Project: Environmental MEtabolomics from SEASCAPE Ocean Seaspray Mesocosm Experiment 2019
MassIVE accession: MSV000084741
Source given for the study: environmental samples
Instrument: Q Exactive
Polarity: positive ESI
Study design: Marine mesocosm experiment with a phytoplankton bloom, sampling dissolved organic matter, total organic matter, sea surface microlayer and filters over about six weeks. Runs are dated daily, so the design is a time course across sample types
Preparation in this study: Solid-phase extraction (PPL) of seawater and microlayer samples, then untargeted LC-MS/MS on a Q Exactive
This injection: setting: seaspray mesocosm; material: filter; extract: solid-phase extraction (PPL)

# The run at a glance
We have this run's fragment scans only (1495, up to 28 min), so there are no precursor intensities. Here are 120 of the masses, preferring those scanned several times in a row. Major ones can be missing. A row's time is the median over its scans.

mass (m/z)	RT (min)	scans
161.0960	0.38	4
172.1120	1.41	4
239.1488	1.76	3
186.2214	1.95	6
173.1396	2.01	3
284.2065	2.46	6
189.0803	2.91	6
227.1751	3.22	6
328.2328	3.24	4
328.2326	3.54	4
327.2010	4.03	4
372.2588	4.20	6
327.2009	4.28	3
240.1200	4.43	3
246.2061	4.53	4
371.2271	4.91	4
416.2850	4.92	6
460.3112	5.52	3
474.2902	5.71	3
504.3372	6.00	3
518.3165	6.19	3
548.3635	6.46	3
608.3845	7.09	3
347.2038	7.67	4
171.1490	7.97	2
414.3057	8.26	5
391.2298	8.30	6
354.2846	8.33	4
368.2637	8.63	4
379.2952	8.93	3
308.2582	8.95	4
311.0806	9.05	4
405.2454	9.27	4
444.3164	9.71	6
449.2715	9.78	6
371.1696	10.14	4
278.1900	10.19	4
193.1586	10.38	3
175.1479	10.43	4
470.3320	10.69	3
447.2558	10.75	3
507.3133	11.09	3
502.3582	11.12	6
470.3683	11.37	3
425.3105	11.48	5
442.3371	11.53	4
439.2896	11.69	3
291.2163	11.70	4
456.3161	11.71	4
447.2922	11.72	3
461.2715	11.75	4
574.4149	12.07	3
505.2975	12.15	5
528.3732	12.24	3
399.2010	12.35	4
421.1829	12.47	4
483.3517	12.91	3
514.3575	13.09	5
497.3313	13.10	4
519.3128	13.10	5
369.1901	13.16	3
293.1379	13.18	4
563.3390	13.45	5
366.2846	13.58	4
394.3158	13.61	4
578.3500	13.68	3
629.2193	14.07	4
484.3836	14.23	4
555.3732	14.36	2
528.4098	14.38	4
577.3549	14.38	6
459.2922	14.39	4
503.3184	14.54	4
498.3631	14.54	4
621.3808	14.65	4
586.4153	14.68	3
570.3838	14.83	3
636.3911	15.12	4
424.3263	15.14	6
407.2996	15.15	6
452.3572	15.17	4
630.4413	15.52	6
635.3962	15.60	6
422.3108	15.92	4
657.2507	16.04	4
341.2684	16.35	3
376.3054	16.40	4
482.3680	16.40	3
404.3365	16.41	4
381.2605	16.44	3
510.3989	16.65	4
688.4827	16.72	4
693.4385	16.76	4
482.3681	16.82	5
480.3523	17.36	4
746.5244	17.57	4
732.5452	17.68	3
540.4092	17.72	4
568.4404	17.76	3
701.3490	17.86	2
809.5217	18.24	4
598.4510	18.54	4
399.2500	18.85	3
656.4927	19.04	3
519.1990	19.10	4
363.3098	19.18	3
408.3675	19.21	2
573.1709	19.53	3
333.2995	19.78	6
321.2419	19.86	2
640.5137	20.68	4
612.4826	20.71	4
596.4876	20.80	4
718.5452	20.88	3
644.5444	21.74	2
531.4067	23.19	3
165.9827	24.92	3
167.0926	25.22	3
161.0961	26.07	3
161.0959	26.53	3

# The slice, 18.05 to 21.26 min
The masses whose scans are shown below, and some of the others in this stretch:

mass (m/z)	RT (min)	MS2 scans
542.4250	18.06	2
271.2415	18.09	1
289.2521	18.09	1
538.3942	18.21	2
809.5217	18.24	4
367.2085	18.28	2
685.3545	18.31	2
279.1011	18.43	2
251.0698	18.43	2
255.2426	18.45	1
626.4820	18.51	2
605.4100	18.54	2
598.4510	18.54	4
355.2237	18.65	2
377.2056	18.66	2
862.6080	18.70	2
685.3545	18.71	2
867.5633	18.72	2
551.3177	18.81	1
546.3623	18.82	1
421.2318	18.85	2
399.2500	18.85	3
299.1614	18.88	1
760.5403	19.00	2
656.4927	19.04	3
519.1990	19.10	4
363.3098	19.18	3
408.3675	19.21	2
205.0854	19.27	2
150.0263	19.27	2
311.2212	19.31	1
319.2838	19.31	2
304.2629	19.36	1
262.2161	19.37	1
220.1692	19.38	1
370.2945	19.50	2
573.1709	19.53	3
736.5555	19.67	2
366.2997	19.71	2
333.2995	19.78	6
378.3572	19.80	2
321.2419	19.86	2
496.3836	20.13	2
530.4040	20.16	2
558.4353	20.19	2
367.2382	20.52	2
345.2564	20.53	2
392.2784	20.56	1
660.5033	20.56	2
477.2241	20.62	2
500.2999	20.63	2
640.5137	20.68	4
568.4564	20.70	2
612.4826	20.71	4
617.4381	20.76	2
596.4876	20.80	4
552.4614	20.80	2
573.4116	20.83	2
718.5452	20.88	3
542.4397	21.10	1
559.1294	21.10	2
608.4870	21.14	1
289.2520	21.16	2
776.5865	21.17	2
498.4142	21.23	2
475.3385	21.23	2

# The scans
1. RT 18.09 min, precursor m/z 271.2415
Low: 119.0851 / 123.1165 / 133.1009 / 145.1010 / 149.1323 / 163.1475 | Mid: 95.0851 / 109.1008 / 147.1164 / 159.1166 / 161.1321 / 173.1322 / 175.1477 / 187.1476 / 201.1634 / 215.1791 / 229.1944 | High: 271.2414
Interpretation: Fragment formulas: 229.1944 C17H25+, 215.1791 C16H23+, 201.1634 C15H21+, 175.1477 C13H19+, 161.1321 C12H17+, 147.1164 C11H15+. Composition C20H31+; not identified further.

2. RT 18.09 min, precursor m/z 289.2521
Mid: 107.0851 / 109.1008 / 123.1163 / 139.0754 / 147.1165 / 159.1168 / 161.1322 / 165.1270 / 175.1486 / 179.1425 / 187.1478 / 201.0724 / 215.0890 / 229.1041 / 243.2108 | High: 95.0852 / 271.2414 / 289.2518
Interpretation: Composition C20H33O+; not identified further.

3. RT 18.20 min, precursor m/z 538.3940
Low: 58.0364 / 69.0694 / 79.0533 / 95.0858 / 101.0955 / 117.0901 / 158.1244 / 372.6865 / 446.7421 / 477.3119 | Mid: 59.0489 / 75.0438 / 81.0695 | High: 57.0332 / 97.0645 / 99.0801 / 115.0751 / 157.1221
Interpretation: C27H56NO9+; most likely C27H52O9 as [M+NH4]+. No structure assigned. Likely class: Organooxygen compounds.

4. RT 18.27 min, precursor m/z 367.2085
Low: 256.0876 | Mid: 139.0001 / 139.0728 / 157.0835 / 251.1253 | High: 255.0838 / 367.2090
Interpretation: Assigned product ions: 255.0838 C10H16NaO6+, 157.0835 C6H14NaO3+. C18H32NaO6+; most likely C18H32O6 as [M+Na]+. No structure assigned. Likely class: Fatty Acyls.

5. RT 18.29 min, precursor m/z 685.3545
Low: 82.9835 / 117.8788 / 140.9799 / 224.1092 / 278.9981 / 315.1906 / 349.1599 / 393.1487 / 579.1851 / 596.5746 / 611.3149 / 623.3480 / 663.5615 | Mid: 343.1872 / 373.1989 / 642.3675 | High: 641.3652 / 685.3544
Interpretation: C36H54NaO11+; most likely C36H54O11 as [M+Na]+. No structure assigned.

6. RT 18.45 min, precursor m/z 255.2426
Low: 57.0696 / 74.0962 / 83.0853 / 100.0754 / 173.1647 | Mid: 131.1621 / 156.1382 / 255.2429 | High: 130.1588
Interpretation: C15H31N2O+; most likely C15H30N2O as [M+H]+. No structure assigned. Likely class: Organic carbonic acids and derivatives.
Possible structures for C15H30N2O [M+H]+ (probability):
- 1,1-dibutyl-3-cyclohexylurea, CCCCN(CCCC)C(=O)NC1CCCCC1: 32%
- 3-cyclohexyl-1,1-bis(2-methylpropyl)urea, CC(C)CN(CC(C)C)C(=O)NC1CCCCC1: 17%
- something else: 51%

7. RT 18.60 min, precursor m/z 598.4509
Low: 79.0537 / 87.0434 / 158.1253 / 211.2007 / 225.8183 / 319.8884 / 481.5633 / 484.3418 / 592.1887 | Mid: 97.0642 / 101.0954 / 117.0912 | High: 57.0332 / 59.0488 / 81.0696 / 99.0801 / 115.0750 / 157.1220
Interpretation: Fragments: 157.1220 C9H17O2+, 57.0332 C3H5O+. C30H64NO10+; most likely C30H60O10 as [M+NH4]+. No structure assigned. Likely class: Organooxygen compounds.
Possible structures for C30H60O10 [M+NH4]+ (probability):
- C=CCOCC(C)OCC(C)OCC(C)OCC(C)OCC(C)OCC(C)OCC(C)OCC(C)OCC(C)O (in silico): 18%
- C=CCOC(C)COC(C)COC(C)COC(C)COC(C)COC(C)COC(C)COC(C)COC(C)CO (in silico): 5%
- something else: 77%

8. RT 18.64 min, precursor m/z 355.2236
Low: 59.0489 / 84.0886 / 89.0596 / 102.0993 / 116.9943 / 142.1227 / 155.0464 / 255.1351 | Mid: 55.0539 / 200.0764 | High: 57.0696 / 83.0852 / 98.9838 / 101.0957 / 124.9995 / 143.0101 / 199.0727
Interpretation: C16H36O6P+; most likely C16H35O6P as [M+H]+. No structure assigned. Likely class: Organic phosphoric acids and derivatives.
Possible structures for C16H35O6P [M+H]+ (probability):
- CCCCOCCOP(=O)(OCCCC)OCCOCCCC (in silico): 22%
- something else: 78%

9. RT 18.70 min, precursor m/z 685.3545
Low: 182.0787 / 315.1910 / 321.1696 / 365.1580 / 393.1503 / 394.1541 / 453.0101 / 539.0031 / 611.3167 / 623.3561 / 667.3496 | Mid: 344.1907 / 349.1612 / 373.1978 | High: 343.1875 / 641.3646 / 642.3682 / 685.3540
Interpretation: Peaks explained: 641.3646 C35H54NaO9+, 373.1978 C20H30NaO5+, 349.1612 C17H26NaO6+, 343.1875 C19H28NaO4+. C36H54NaO11+; most likely C36H54O11 as [M+Na]+. No structure assigned.

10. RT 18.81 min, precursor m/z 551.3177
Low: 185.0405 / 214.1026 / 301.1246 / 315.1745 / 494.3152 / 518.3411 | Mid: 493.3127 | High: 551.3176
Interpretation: C28H48NaO9+; most likely C28H48O9 as [M+Na]+. No structure assigned. Another ion of the same compound would help confirm this.

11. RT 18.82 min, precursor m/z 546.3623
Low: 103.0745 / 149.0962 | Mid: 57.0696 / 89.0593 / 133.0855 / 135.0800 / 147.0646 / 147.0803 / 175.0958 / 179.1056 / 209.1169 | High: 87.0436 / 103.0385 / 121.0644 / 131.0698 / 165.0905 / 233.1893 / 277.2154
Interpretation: Comes out with scan 10, and the two masses fit one molecule, C28H48O9, as [M+Na]+ there and [M+NH4]+ here. The ion is then C28H52NO9+.
Possible structures for C28H48O9 [M+NH4]+ (probability):
- CC(C)(C)CC(C)(C)c1ccc(OCCOCCOCCOCCOCCOCCOCC(=O)O)cc1 (in silico): 22%
- CCCCCCCCc1ccc(OCCOCCOCCOCCOCCOCCOCC(=O)O)cc1: 6%
- something else: 72%

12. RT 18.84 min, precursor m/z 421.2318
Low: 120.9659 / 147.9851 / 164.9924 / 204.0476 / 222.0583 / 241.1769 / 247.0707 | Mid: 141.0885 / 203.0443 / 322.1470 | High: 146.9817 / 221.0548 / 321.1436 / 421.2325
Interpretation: C18H39NaO7P+; most likely C18H39O7P as [M+Na]+. No structure assigned.
Possible structures for C18H39O7P [M+Na]+ (probability):
- Tri(butoxyethyl)phosphate, CCCCOCCOP(=O)(OCCOCCCC)OCCOCCCC: 17%
- something else: 83%

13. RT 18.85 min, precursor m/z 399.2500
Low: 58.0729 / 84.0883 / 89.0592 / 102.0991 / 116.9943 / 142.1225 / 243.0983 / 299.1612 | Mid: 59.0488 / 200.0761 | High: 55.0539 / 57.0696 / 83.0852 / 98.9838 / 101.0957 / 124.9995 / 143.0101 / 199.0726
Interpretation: Appears at about the same time as scan 12, and the two masses fit one molecule, C18H39O7P, as [M+Na]+ there and [M+H]+ here. Level 2: Tri(butoxyethyl)phosphate | C18H39O7P | [M+H]+ | CCCCOCCOP(=O)(OCCOCCCC)OCCOCCCC

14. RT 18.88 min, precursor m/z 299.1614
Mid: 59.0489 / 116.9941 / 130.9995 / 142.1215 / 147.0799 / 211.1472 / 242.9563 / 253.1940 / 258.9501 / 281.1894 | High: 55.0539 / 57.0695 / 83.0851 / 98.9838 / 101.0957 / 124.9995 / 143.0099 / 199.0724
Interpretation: C12H27O6P, [M+H]+: Bis(2-butoxyethyl) hydrogen phosphate or an isomer (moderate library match). C(COP(=O)(O)OCCOCCCC)OCCCC

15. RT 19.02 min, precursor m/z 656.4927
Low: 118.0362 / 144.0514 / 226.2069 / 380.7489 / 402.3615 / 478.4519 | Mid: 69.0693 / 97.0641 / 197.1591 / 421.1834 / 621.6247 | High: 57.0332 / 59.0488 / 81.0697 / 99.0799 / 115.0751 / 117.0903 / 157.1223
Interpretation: C33H70NO11+; most likely C33H66O11 as [M+NH4]+. No structure assigned. Likely class: Organooxygen compounds.
Possible structures for C33H66O11 [M+NH4]+ (probability):
- C=CCOCC(C)OCC(C)OCC(C)OCC(C)OCC(C)OCC(C)OCC(C)OCC(C)OCC(C)OCC(C)O (in silico): 10%
- C=CCOC(C)COC(C)COC(C)COC(C)COC(C)COC(C)COC(C)COC(C)COC(C)COC(C)CO (in silico): 8%
- CCC(C)(C)C(=O)OCC(C)OCC(C)OCC(C)OCC(C)OCC(C)OCC(C)OCC(C)OCC(C)OCC(C)O: 3%
- C=CCOCCCOCCCOCCCOCCCOCCCOCCCOCCCOCCCOCCCOCC(C)O: 3%
- something else: 76%

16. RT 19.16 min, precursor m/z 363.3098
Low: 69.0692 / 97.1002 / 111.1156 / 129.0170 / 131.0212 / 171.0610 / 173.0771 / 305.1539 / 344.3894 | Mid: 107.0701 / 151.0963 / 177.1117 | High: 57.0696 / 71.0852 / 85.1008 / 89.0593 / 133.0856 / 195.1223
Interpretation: Peaks explained: 195.1223 C8H19O5+, 151.0963 C6H15O4+, 107.0701 C4H11O3+, 85.1008 C6H13+, 71.0852 C5H11+, 57.0696 C4H9+. C20H42O5, [M+H]+: 3,6,9,12-Tetraoxatetracosan-1-ol or an isomer (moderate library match). CCCCCCCCCCCCOCCOCCOCCOCCO Branching and double-bond position are not determined by this spectrum.

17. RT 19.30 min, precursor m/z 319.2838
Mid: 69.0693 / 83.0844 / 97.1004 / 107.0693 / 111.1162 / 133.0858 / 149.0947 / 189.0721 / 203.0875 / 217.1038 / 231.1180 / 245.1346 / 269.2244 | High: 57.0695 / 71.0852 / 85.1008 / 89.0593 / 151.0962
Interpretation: Formula C18H38O4, ion [M+H]+. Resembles Triethylene Glycol Monododecyl Ether (CCCCCCCCCCCCOCCOCCOCCO) but not peak for peak; possibly an isomer. Branching and double-bond position are not determined by this spectrum.

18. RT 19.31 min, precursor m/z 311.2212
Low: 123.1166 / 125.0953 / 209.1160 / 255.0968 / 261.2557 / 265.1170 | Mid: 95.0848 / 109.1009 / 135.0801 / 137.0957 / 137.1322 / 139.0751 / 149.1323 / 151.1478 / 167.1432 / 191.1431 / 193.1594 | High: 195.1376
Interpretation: C18H31O4+; most likely C18H30O4 as [M+H]+. No structure assigned.

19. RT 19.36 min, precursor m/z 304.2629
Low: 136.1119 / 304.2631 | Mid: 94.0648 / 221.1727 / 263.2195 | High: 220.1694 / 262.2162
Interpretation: C20H34NO+; most likely C20H33NO as [M+H]+. No structure assigned. Likely class: Benzene and substituted derivatives.
Possible structures for C20H33NO [M+H]+ (probability):
- CCCCCCCC(=O)Nc1c(C(C)C)cccc1C(C)C (in silico): 16%
- something else: 84%

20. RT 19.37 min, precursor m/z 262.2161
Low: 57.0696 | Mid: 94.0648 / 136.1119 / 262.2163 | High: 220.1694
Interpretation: C17H28NO+; most likely C17H27NO as [M+H]+. No structure assigned.
Possible structures for C17H27NO [M+H]+ (probability):
- N-(4-propan-2-ylphenyl)octanamide, CCCCCCCC(=O)Nc1ccc(C(C)C)cc1: 34%
- N-(2-propan-2-ylphenyl)octanamide, CCCCCCCC(=O)Nc1ccccc1C(C)C: 5%
- something else: 61%

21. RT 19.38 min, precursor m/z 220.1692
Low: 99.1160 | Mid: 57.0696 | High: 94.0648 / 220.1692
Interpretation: Fragment formulas: 94.0648 C6H8N+, 57.0696 C4H9+. C14H22NO+; most likely C14H21NO as [M+H]+. No structure assigned.

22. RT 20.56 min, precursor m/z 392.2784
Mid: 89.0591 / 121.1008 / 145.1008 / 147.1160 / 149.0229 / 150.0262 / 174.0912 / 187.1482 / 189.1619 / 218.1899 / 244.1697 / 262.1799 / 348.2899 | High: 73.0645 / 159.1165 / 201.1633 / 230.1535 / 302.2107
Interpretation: Tentative composition C23H38NO4+.

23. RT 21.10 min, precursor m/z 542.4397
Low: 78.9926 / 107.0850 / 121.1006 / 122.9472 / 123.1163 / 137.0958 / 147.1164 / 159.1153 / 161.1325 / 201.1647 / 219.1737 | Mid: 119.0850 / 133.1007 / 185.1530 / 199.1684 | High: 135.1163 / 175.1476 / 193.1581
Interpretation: Ranked ion formulas (unconfirmed): C31H60NO6+ 0.77. Fragments with one fitting formula: 135.1163 C10H15+, 133.1007 C10H13+, 119.0850 C9H11+.

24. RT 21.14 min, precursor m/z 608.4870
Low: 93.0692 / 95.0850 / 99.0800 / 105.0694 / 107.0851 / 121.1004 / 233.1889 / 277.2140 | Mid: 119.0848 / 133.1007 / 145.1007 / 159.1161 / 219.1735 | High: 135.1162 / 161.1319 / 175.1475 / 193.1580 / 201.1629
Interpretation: Ranked ion formulas (unconfirmed): C36H66NO6+ 0.89. If right, neutral C36H62O6, [M+NH4]+. Fragments with one fitting formula: 161.1319 C12H17+, 145.1007 C11H13+, 135.1162 C10H15+, 133.1007 C10H13+, 119.0848 C9H11+.

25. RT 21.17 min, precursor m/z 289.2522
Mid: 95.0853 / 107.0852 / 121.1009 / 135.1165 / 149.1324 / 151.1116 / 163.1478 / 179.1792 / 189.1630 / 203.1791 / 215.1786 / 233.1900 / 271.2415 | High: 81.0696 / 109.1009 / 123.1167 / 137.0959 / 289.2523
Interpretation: Composition C20H33O+; not identified further.

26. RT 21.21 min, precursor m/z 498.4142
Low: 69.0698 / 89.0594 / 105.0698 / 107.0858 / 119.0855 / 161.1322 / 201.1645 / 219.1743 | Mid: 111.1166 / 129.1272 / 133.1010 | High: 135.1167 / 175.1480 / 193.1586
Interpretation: Fragments: 193.1586 C13H21O+, 175.1480 C13H19+. Tentative composition C29H56NO5+.

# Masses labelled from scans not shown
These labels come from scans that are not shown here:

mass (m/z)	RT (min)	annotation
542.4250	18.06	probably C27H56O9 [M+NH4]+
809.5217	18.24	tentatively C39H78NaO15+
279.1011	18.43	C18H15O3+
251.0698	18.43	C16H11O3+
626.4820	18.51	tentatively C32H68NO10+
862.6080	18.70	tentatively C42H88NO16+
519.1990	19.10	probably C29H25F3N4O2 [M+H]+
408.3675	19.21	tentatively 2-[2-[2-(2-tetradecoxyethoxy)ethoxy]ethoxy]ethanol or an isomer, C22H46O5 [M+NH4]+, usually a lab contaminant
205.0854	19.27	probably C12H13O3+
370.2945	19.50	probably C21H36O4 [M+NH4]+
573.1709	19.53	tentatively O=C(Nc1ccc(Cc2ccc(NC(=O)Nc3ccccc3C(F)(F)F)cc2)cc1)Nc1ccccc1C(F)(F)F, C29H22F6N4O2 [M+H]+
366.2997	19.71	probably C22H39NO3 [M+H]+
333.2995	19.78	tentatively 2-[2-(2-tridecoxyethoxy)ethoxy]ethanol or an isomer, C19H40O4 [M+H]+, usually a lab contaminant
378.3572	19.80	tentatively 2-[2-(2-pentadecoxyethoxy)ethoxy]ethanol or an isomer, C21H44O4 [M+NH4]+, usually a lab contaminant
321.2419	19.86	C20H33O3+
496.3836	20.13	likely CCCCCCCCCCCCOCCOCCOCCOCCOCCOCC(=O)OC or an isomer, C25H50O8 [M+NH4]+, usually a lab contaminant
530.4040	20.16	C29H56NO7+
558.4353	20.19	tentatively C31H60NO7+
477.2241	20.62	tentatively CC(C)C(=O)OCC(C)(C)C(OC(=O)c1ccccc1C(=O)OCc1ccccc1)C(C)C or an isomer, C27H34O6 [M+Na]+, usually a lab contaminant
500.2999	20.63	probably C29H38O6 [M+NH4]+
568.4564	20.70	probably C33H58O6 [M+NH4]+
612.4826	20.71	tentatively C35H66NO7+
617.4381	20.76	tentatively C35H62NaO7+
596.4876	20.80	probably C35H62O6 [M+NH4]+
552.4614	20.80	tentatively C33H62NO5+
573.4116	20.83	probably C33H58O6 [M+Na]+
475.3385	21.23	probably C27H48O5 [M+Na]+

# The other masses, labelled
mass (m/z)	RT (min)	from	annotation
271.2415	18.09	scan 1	C20H31+
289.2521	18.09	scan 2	C20H33O+
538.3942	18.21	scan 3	probably C27H52O9 [M+NH4]+
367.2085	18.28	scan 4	probably C18H32O6 [M+Na]+
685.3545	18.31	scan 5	probably C36H54O11 [M+Na]+
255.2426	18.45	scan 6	probably C15H30N2O [M+H]+
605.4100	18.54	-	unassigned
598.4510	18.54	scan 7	probably C30H60O10 [M+NH4]+
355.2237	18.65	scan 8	probably C16H35O6P [M+H]+
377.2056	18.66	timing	probably [M+Na]+ of the molecule that gives 355.2237 (C16H35O6P)
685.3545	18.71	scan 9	probably C36H54O11 [M+Na]+
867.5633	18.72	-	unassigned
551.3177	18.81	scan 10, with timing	probably [M+Na]+ of the molecule that gives 546.3623 (C28H48O9)
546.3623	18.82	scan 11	probably C28H48O9 [M+NH4]+
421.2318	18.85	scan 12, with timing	probably [M+Na]+ of the molecule that gives 399.2500 (putatively Tri(butoxyethyl)phosphate), usually a lab contaminant
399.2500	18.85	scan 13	putatively Tri(butoxyethyl)phosphate, C18H39O7P [M+H]+, usually a lab contaminant
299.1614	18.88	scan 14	tentatively Bis(2-butoxyethyl) hydrogen phosphate or an isomer, C12H27O6P [M+H]+, usually a lab contaminant
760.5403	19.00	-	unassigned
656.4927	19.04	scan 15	probably C33H66O11 [M+NH4]+
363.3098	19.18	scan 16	tentatively 3,6,9,12-Tetraoxatetracosan-1-ol or an isomer, C20H42O5 [M+H]+, usually a lab contaminant
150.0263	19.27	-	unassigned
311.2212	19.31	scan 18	probably C18H30O4 [M+H]+
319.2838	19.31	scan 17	tentatively Triethylene Glycol Monododecyl Ether or an isomer, C18H38O4 [M+H]+, usually a lab contaminant
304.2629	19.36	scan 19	probably C20H33NO [M+H]+
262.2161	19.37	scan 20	probably C17H27NO [M+H]+
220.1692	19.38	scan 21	probably C14H21NO [M+H]+
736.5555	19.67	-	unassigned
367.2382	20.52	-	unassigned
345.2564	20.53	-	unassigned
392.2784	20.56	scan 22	tentatively C23H38NO4+
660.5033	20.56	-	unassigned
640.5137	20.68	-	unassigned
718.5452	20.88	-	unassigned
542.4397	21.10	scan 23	unassigned
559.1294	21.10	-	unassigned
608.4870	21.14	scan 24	unassigned
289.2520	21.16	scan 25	C20H33O+
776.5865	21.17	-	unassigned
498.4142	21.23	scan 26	tentatively C29H56NO5+

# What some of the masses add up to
- At 18.65 min, 2 masses probably come from one molecule, C16H35O6P: 355.2237 [M+H]+ and 377.2056 [M+Na]+.
- At 18.82 min, 2 masses probably come from one molecule, C28H48O9: 546.3623 [M+NH4]+ and 551.3177 [M+Na]+.
- At 18.85 min, 2 masses probably come from one molecule, putatively Tri(butoxyethyl)phosphate (C18H39O7P), usually a lab contaminant: 399.2500 [M+H]+ and 421.2318 [M+Na]+.